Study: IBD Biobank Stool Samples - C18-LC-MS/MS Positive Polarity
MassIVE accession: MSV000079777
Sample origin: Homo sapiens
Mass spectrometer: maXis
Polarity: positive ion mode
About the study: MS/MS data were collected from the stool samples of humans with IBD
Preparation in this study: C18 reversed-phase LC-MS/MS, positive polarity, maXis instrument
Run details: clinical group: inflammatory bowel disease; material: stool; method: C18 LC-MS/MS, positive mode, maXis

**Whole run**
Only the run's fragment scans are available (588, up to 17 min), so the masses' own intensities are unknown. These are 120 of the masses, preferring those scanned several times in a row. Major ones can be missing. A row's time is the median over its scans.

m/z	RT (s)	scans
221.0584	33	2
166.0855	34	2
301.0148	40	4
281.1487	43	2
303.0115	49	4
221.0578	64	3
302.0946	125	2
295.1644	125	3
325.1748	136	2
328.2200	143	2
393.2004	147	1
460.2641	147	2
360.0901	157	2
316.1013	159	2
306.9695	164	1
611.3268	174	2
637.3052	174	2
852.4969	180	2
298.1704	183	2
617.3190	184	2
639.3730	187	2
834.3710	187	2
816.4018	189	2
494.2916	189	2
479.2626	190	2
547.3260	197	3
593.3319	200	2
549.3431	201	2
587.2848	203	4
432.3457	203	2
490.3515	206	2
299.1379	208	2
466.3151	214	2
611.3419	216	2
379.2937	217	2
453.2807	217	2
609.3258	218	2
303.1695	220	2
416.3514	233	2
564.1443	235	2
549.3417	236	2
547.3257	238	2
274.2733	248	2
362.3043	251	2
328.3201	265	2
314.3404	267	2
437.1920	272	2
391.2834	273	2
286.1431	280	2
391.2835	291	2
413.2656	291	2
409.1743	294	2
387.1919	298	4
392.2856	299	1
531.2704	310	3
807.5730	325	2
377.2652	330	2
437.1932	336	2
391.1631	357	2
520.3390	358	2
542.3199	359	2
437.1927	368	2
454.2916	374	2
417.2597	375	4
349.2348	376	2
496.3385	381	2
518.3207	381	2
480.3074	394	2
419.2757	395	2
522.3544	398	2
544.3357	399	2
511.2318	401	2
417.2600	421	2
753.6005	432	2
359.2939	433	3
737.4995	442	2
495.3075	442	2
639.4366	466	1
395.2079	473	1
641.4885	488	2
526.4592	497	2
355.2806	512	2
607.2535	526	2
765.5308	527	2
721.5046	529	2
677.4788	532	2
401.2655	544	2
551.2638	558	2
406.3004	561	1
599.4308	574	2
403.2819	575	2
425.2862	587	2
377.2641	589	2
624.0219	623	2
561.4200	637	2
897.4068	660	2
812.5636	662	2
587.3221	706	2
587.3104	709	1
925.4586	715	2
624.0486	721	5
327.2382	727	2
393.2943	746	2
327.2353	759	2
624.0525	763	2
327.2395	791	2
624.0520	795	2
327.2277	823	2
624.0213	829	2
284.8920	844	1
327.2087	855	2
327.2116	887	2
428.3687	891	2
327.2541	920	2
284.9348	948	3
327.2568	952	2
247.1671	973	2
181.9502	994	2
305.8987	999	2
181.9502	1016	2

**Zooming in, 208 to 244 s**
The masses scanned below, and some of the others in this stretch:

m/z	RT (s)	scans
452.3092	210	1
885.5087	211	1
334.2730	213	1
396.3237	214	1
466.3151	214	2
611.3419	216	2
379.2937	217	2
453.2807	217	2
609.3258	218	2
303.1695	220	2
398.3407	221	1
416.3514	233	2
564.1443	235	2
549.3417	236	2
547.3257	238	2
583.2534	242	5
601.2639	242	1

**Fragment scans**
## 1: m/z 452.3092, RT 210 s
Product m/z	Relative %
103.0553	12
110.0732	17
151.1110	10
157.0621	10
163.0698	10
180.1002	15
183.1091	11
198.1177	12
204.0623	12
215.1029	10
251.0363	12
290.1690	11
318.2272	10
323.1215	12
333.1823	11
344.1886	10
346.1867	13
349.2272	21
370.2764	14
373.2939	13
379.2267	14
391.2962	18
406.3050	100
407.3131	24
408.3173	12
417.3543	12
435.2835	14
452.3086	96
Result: Neutral losses: NH3 to 435.2835. Low-mass fragments fit 151.1110 C10H15O+. Tentative formulas, best first: C24H42N3O5+, score 0.35. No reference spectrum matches.

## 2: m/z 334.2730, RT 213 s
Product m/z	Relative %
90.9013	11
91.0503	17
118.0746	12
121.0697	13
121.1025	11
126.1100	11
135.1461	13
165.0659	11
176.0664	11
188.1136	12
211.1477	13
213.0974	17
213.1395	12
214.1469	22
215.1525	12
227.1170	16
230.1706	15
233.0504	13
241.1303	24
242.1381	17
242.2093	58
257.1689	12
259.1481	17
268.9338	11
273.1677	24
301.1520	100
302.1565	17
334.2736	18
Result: Ion formula probably C21H36NO2+. Some main peaks are unassigned, so the spectrum may be mixed.

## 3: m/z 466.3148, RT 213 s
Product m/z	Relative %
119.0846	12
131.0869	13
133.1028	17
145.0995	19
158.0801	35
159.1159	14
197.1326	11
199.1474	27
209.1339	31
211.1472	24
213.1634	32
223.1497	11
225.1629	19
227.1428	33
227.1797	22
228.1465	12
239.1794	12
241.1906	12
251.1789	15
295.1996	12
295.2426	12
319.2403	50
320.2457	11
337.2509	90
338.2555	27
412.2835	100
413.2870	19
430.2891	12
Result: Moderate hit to glycocholic acid, CC(CCC(=O)NCC(=O)O)C1CCC2C3C(O)CC4CC(O)CCC4(C)C3CC(O)C12C; C26H43NO6 as [M+H]+. The formula is firmer than the structure. The isomer glycohyocholic acid (CC(CCC(=O)NCC(=O)O)C1CCC2C3C(O)C(O)C4CC(O)CCC4(C)C3CCC12C) fits about as well.
Assigned peaks:
  m/z 412.2835 C26H38NO3+ (loss of 3 H2O)
  m/z 337.2509 C24H33O+
  m/z 319.2403 C24H31+
  m/z 239.1794 C18H23+
  m/z 227.1428 C16H19O+
  m/z 225.1629 C17H21+
  m/z 213.1634 C16H21+
  m/z 211.1472 C16H19+
  m/z 199.1474 C15H19+
  m/z 197.1326 C15H17+
  m/z 159.1159 C12H15+
  m/z 158.0801 C7H12NO3+
  m/z 119.0846 C9H11+

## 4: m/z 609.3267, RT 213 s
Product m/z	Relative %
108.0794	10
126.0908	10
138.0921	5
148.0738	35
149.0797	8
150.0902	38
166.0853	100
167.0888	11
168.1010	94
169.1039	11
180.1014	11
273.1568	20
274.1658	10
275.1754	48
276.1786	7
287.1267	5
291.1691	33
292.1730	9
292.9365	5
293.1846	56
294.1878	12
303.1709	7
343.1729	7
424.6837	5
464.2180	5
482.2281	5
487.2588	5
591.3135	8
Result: Likely formula C33H44N4O7 ([M+H]+, ion C33H45N4O7+). Class: Tetrapyrroles and derivatives.
Ranked candidates for C33H44N4O7 [M+H]+:
  CCC1=C(C)C(Cc2[nH]c(Cc3[nH]c(CC4NC(=O)C(C)=C4CCO)c(C)c3CCC(=O)O)c(CCC(=O)O)c2C)NC1=O: 10%
  not listed: 90%
Assigned peaks:
  m/z 487.2588 C30H35N2O4+
  m/z 293.1846 C16H25N2O3+
  m/z 291.1691 C16H23N2O3+
  m/z 287.1267 C17H19O4+
  m/z 275.1754 C16H23N2O2+
  m/z 180.1014 C10H14NO2+
  m/z 168.1010 C9H14NO2+
  m/z 166.0853 C9H12NO2+
  m/z 150.0902 C9H12NO+
  m/z 148.0738 C7H8N4+•
  m/z 126.0908 C7H12NO+
  m/z 108.0794 C7H10N+

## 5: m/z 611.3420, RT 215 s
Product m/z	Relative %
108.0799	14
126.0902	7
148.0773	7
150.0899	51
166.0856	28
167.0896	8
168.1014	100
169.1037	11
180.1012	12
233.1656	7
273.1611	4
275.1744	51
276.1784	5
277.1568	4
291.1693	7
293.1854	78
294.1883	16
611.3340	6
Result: Ion formula probably C33H47N4O7+.
Assigned peaks:
  m/z 293.1854 C16H25N2O3+
  m/z 291.1693 C16H23N2O3+
  m/z 275.1744 C16H23N2O2+
  m/z 180.1012 C10H14NO2+
  m/z 168.1014 C9H14NO2+
  m/z 166.0856 C9H12NO2+
  m/z 126.0902 C7H12NO+
  m/z 108.0799 C7H10N+

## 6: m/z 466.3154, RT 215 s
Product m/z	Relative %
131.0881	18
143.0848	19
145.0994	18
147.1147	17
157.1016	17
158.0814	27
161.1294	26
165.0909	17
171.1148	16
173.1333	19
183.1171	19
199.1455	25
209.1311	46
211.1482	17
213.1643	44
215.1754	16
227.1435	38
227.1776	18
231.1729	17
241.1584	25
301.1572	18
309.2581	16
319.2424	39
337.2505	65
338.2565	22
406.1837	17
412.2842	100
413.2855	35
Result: Ion formula C26H44NO6+; adduct and structure open. A better scan would help confirm this.

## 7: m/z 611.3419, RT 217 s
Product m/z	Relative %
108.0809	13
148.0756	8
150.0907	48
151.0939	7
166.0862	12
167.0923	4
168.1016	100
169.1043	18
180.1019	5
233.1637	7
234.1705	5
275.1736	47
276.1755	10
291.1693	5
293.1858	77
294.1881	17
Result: Likely formula C33H46N4O7 ([M+H]+, ion C33H47N4O7+). Class: Tetrapyrroles and derivatives.
Assigned peaks:
  m/z 293.1858 C16H25N2O3+
  m/z 291.1693 C16H23N2O3+
  m/z 275.1736 C16H23N2O2+
  m/z 233.1637 C14H21N2O+
  m/z 180.1019 C10H14NO2+
  m/z 168.1016 C9H14NO2+
  m/z 166.0862 C9H12NO2+
  m/z 150.0907 C9H12NO+
  m/z 148.0756 C9H10NO+
  m/z 108.0809 C7H10N+

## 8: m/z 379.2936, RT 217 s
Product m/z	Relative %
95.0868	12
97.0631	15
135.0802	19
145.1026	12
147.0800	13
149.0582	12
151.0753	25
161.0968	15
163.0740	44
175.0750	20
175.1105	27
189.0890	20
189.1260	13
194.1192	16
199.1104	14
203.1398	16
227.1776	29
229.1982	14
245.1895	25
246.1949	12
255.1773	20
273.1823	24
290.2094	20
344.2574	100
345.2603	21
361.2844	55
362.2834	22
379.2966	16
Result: Ion formula probably C22H39N2O3+. A better scan would help confirm this.

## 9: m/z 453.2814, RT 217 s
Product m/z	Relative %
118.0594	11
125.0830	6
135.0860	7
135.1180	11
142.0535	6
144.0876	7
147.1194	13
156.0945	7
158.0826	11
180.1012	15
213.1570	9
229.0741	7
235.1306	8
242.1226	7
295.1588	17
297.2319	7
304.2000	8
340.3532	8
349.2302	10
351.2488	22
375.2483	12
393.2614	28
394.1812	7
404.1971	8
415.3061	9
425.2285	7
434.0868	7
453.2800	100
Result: Neutral losses: C2H4O2 to 393.2614. No confident formula. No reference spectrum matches.

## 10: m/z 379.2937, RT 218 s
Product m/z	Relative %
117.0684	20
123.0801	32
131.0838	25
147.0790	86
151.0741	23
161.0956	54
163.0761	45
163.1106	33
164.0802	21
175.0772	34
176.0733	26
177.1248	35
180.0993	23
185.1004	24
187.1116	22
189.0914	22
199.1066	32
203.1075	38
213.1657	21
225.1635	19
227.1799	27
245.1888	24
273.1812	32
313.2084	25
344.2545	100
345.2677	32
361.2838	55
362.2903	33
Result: Ion formula probably C22H39N2O3+. A better scan would help confirm this.

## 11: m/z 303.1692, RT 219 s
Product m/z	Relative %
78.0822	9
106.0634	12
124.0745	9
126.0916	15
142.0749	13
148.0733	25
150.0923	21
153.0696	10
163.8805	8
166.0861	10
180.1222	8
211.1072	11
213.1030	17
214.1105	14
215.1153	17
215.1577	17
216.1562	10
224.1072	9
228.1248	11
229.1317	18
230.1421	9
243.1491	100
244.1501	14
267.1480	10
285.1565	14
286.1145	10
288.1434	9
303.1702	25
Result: Ion formula probably C17H23N2O3+.

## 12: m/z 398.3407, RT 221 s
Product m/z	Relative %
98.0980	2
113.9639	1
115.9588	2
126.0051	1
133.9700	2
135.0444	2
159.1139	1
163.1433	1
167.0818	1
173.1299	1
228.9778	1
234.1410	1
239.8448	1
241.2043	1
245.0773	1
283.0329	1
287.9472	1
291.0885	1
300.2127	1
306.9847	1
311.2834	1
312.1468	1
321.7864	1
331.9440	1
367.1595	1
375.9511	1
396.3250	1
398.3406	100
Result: Ion formula probably C27H44NO+. A better scan would help confirm this.

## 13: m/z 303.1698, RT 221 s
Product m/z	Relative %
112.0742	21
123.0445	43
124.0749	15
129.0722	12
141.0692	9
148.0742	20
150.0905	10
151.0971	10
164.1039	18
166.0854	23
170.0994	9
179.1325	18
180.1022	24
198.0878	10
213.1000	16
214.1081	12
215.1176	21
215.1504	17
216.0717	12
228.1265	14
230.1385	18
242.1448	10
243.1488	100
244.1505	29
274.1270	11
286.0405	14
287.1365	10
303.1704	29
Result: Likely formula C17H22N2O3 ([M+H]+, ion C17H23N2O3+).
Ranked candidates for C17H22N2O3 [M+H]+:
  trichostatin A, CC(C=CC(=O)NO)=CC(C)C(=O)c1ccc(N(C)C)cc1: 7%
  CCC1=C(C)C(=O)NC1=Cc1[nH]c(C)c(CC(=O)OC)c1C: 4%
  CCC1=C(CC)C(=Cc2[nH]cc(CCC(=O)O)c2C)NC1=O: 3%
  CCC1=C(C)C(=O)NC1=Cc1[nH]c(C)c(CCC(=O)O)c1C: 3%
  not listed: 83%
Assigned peaks:
  m/z 303.1704 C17H23N2O3+ precursor
  m/z 243.1488 C15H19N2O+ (loss of C2H4O2)
  m/z 215.1176 C13H15N2O+ (loss of C4H8O2)
  m/z 180.1022 C10H14NO2+
  m/z 166.0854 C9H12NO2+
  m/z 150.0905 C9H12NO+
  m/z 148.0742 C9H10NO+
  m/z 141.0692 C11H9+
  m/z 124.0749 C7H10NO+
  m/z 123.0445 C7H7O2+

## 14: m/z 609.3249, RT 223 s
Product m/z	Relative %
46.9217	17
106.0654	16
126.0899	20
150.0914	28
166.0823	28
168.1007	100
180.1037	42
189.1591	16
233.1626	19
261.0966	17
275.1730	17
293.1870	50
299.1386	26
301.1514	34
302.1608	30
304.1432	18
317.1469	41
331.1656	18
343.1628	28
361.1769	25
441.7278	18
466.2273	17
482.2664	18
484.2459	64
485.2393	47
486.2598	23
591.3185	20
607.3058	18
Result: Likely formula C33H44N4O7 ([M+H]+, ion C33H45N4O7+). A better scan would help confirm this.
Assigned peaks:
  m/z 484.2459 C31H34NO4+
  m/z 482.2664 C32H36NO3+
  m/z 361.1769 C22H23N3O2+•
  m/z 304.1432 C19H18N3O+
  m/z 302.1608 C17H22N2O3+•
  m/z 301.1514 C14H23NO6+•
  m/z 299.1386 C17H19N2O3+
  m/z 293.1870 C19H23N3+•
  m/z 189.1591 C9H21N2O2+
  m/z 168.1007 C9H14NO2+
  m/z 166.0823 C4H12N3O4+
  m/z 150.0914 C9H12NO+
  m/z 106.0654 C7H8N+

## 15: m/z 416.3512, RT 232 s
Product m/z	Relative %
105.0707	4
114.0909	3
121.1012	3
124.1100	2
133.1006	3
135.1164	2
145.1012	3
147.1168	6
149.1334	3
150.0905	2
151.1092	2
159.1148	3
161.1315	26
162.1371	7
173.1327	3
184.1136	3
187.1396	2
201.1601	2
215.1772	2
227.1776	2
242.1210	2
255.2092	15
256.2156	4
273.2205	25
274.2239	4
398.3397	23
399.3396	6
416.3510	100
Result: Tentative: Tomatidine (C27H45NO2, [M+H]+), CC1CCC2(NC1)OC1CC3C4CCC5CC(O)CCC5(C)C4CCC3(C)C1C2C, or a close isomer.
Assigned peaks:
  m/z 416.3510 C27H46NO2+ precursor
  m/z 398.3397 C27H44NO+ (loss of H2O)
  m/z 273.2205 C19H29O+
  m/z 255.2092 C19H27+
  m/z 161.1315 C12H17+
  m/z 147.1168 C11H15+
  m/z 145.1012 C11H13+
  m/z 135.1164 C10H15+
  m/z 114.0909 C6H12NO+

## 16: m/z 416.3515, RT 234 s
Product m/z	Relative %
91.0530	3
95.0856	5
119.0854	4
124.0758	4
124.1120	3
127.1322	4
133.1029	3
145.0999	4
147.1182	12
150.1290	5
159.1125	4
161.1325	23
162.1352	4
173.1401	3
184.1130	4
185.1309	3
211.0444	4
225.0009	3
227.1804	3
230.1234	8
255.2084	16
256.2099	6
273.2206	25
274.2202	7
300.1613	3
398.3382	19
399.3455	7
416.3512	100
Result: [M+H]+ of C27H45NO2; best candidate, uncertain: Tomatidine, CC1CCC2(NC1)OC1CC3C4CCC5CC(O)CCC5(C)C4CCC3(C)C1C2C.

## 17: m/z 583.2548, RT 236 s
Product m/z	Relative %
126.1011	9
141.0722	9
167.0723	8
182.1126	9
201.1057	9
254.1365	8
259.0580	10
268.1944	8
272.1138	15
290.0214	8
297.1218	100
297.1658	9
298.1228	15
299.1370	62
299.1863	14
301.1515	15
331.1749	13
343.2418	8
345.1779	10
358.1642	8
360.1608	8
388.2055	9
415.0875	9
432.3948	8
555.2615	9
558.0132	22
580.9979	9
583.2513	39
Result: Likely formula C33H34N4O6 ([M+H]+, ion C33H35N4O6+). A better scan would help confirm this.
Assigned peaks:
  m/z 583.2513 C33H35N4O6+ precursor
  m/z 388.2055 C29H26N+
  m/z 358.1642 C20H24NO5+
  m/z 343.2418 C26H31+
  m/z 331.1749 C17H23N4O3+
  m/z 301.1515 C14H23NO6+•
  m/z 299.1863 C17H23N4O+
  m/z 299.1370 C17H19N2O3+
  m/z 297.1218 C17H17N2O3+
  m/z 272.1138 C15H16N2O3+•
  m/z 182.1126 C5H16N3O4+

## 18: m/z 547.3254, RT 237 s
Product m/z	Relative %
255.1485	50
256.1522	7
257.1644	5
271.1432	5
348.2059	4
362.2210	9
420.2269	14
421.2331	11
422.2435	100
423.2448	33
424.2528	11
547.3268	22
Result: Likely formula C32H42N4O4 ([M+H]+, ion C32H43N4O4+).
Assigned peaks:
  m/z 547.3268 C32H43N4O4+ precursor
  m/z 420.2269 C25H30N3O3+
  m/z 362.2210 C23H28N3O+
  m/z 348.2059 C22H26N3O+
  m/z 271.1432 C16H19N2O2+
  m/z 257.1644 C16H21N2O+
  m/z 255.1485 C16H19N2O+

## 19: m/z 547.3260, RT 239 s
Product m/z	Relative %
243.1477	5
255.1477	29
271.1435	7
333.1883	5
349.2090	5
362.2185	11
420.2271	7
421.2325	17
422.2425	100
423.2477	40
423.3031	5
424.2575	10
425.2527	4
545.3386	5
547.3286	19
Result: Ion formula probably C32H43N4O4+. Class: Tetrapyrroles and derivatives.
Assigned peaks:
  m/z 547.3286 C32H43N4O4+ precursor
  m/z 424.2575 C25H34N3O3+
  m/z 422.2425 C25H32N3O3+
  m/z 420.2271 C25H30N3O3+
  m/z 362.2185 C20H30N2O4+•
  m/z 271.1435 C16H19N2O2+
  m/z 255.1477 C16H19N2O+
  m/z 243.1477 C15H19N2O+

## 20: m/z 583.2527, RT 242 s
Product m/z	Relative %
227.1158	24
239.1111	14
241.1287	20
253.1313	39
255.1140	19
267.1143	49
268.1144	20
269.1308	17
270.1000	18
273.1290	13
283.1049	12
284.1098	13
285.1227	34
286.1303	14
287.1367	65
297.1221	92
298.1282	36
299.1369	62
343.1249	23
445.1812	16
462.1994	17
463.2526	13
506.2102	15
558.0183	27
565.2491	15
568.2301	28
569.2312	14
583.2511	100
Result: Ion formula probably C33H35N4O6+.

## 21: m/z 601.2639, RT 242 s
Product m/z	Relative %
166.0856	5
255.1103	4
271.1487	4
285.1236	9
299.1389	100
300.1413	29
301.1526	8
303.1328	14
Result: Likely formula C33H36N4O7 ([M+H]+, ion C33H37N4O7+). Class: Tetrapyrroles and derivatives.
Assigned peaks:
  m/z 303.1328 C16H19N2O4+
  m/z 301.1526 C17H21N2O3+
  m/z 299.1389 C17H19N2O3+
  m/z 271.1487 C9H23N2O7+
  m/z 166.0856 C9H12NO2+

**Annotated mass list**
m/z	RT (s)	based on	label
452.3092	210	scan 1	not assigned
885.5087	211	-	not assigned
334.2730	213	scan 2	tentatively C21H36NO2+ (the spectrum may be mixed)
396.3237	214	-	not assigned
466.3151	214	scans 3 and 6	tentatively glycocholic acid or an isomer, C26H43NO6 [M+H]+
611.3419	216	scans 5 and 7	probably C33H46N4O7 [M+H]+
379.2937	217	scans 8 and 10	tentatively C22H39N2O3+
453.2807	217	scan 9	not assigned
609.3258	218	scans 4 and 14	probably C33H44N4O7 [M+H]+
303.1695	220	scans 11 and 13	probably C17H22N2O3 [M+H]+
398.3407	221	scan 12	tentatively C27H44NO+
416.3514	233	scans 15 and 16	tentatively Tomatidine or an isomer, C27H45NO2 [M+H]+
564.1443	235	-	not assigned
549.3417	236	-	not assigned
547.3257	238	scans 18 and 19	probably C32H42N4O4 [M+H]+
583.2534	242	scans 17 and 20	probably C33H34N4O6 [M+H]+
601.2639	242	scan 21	probably C33H36N4O7 [M+H]+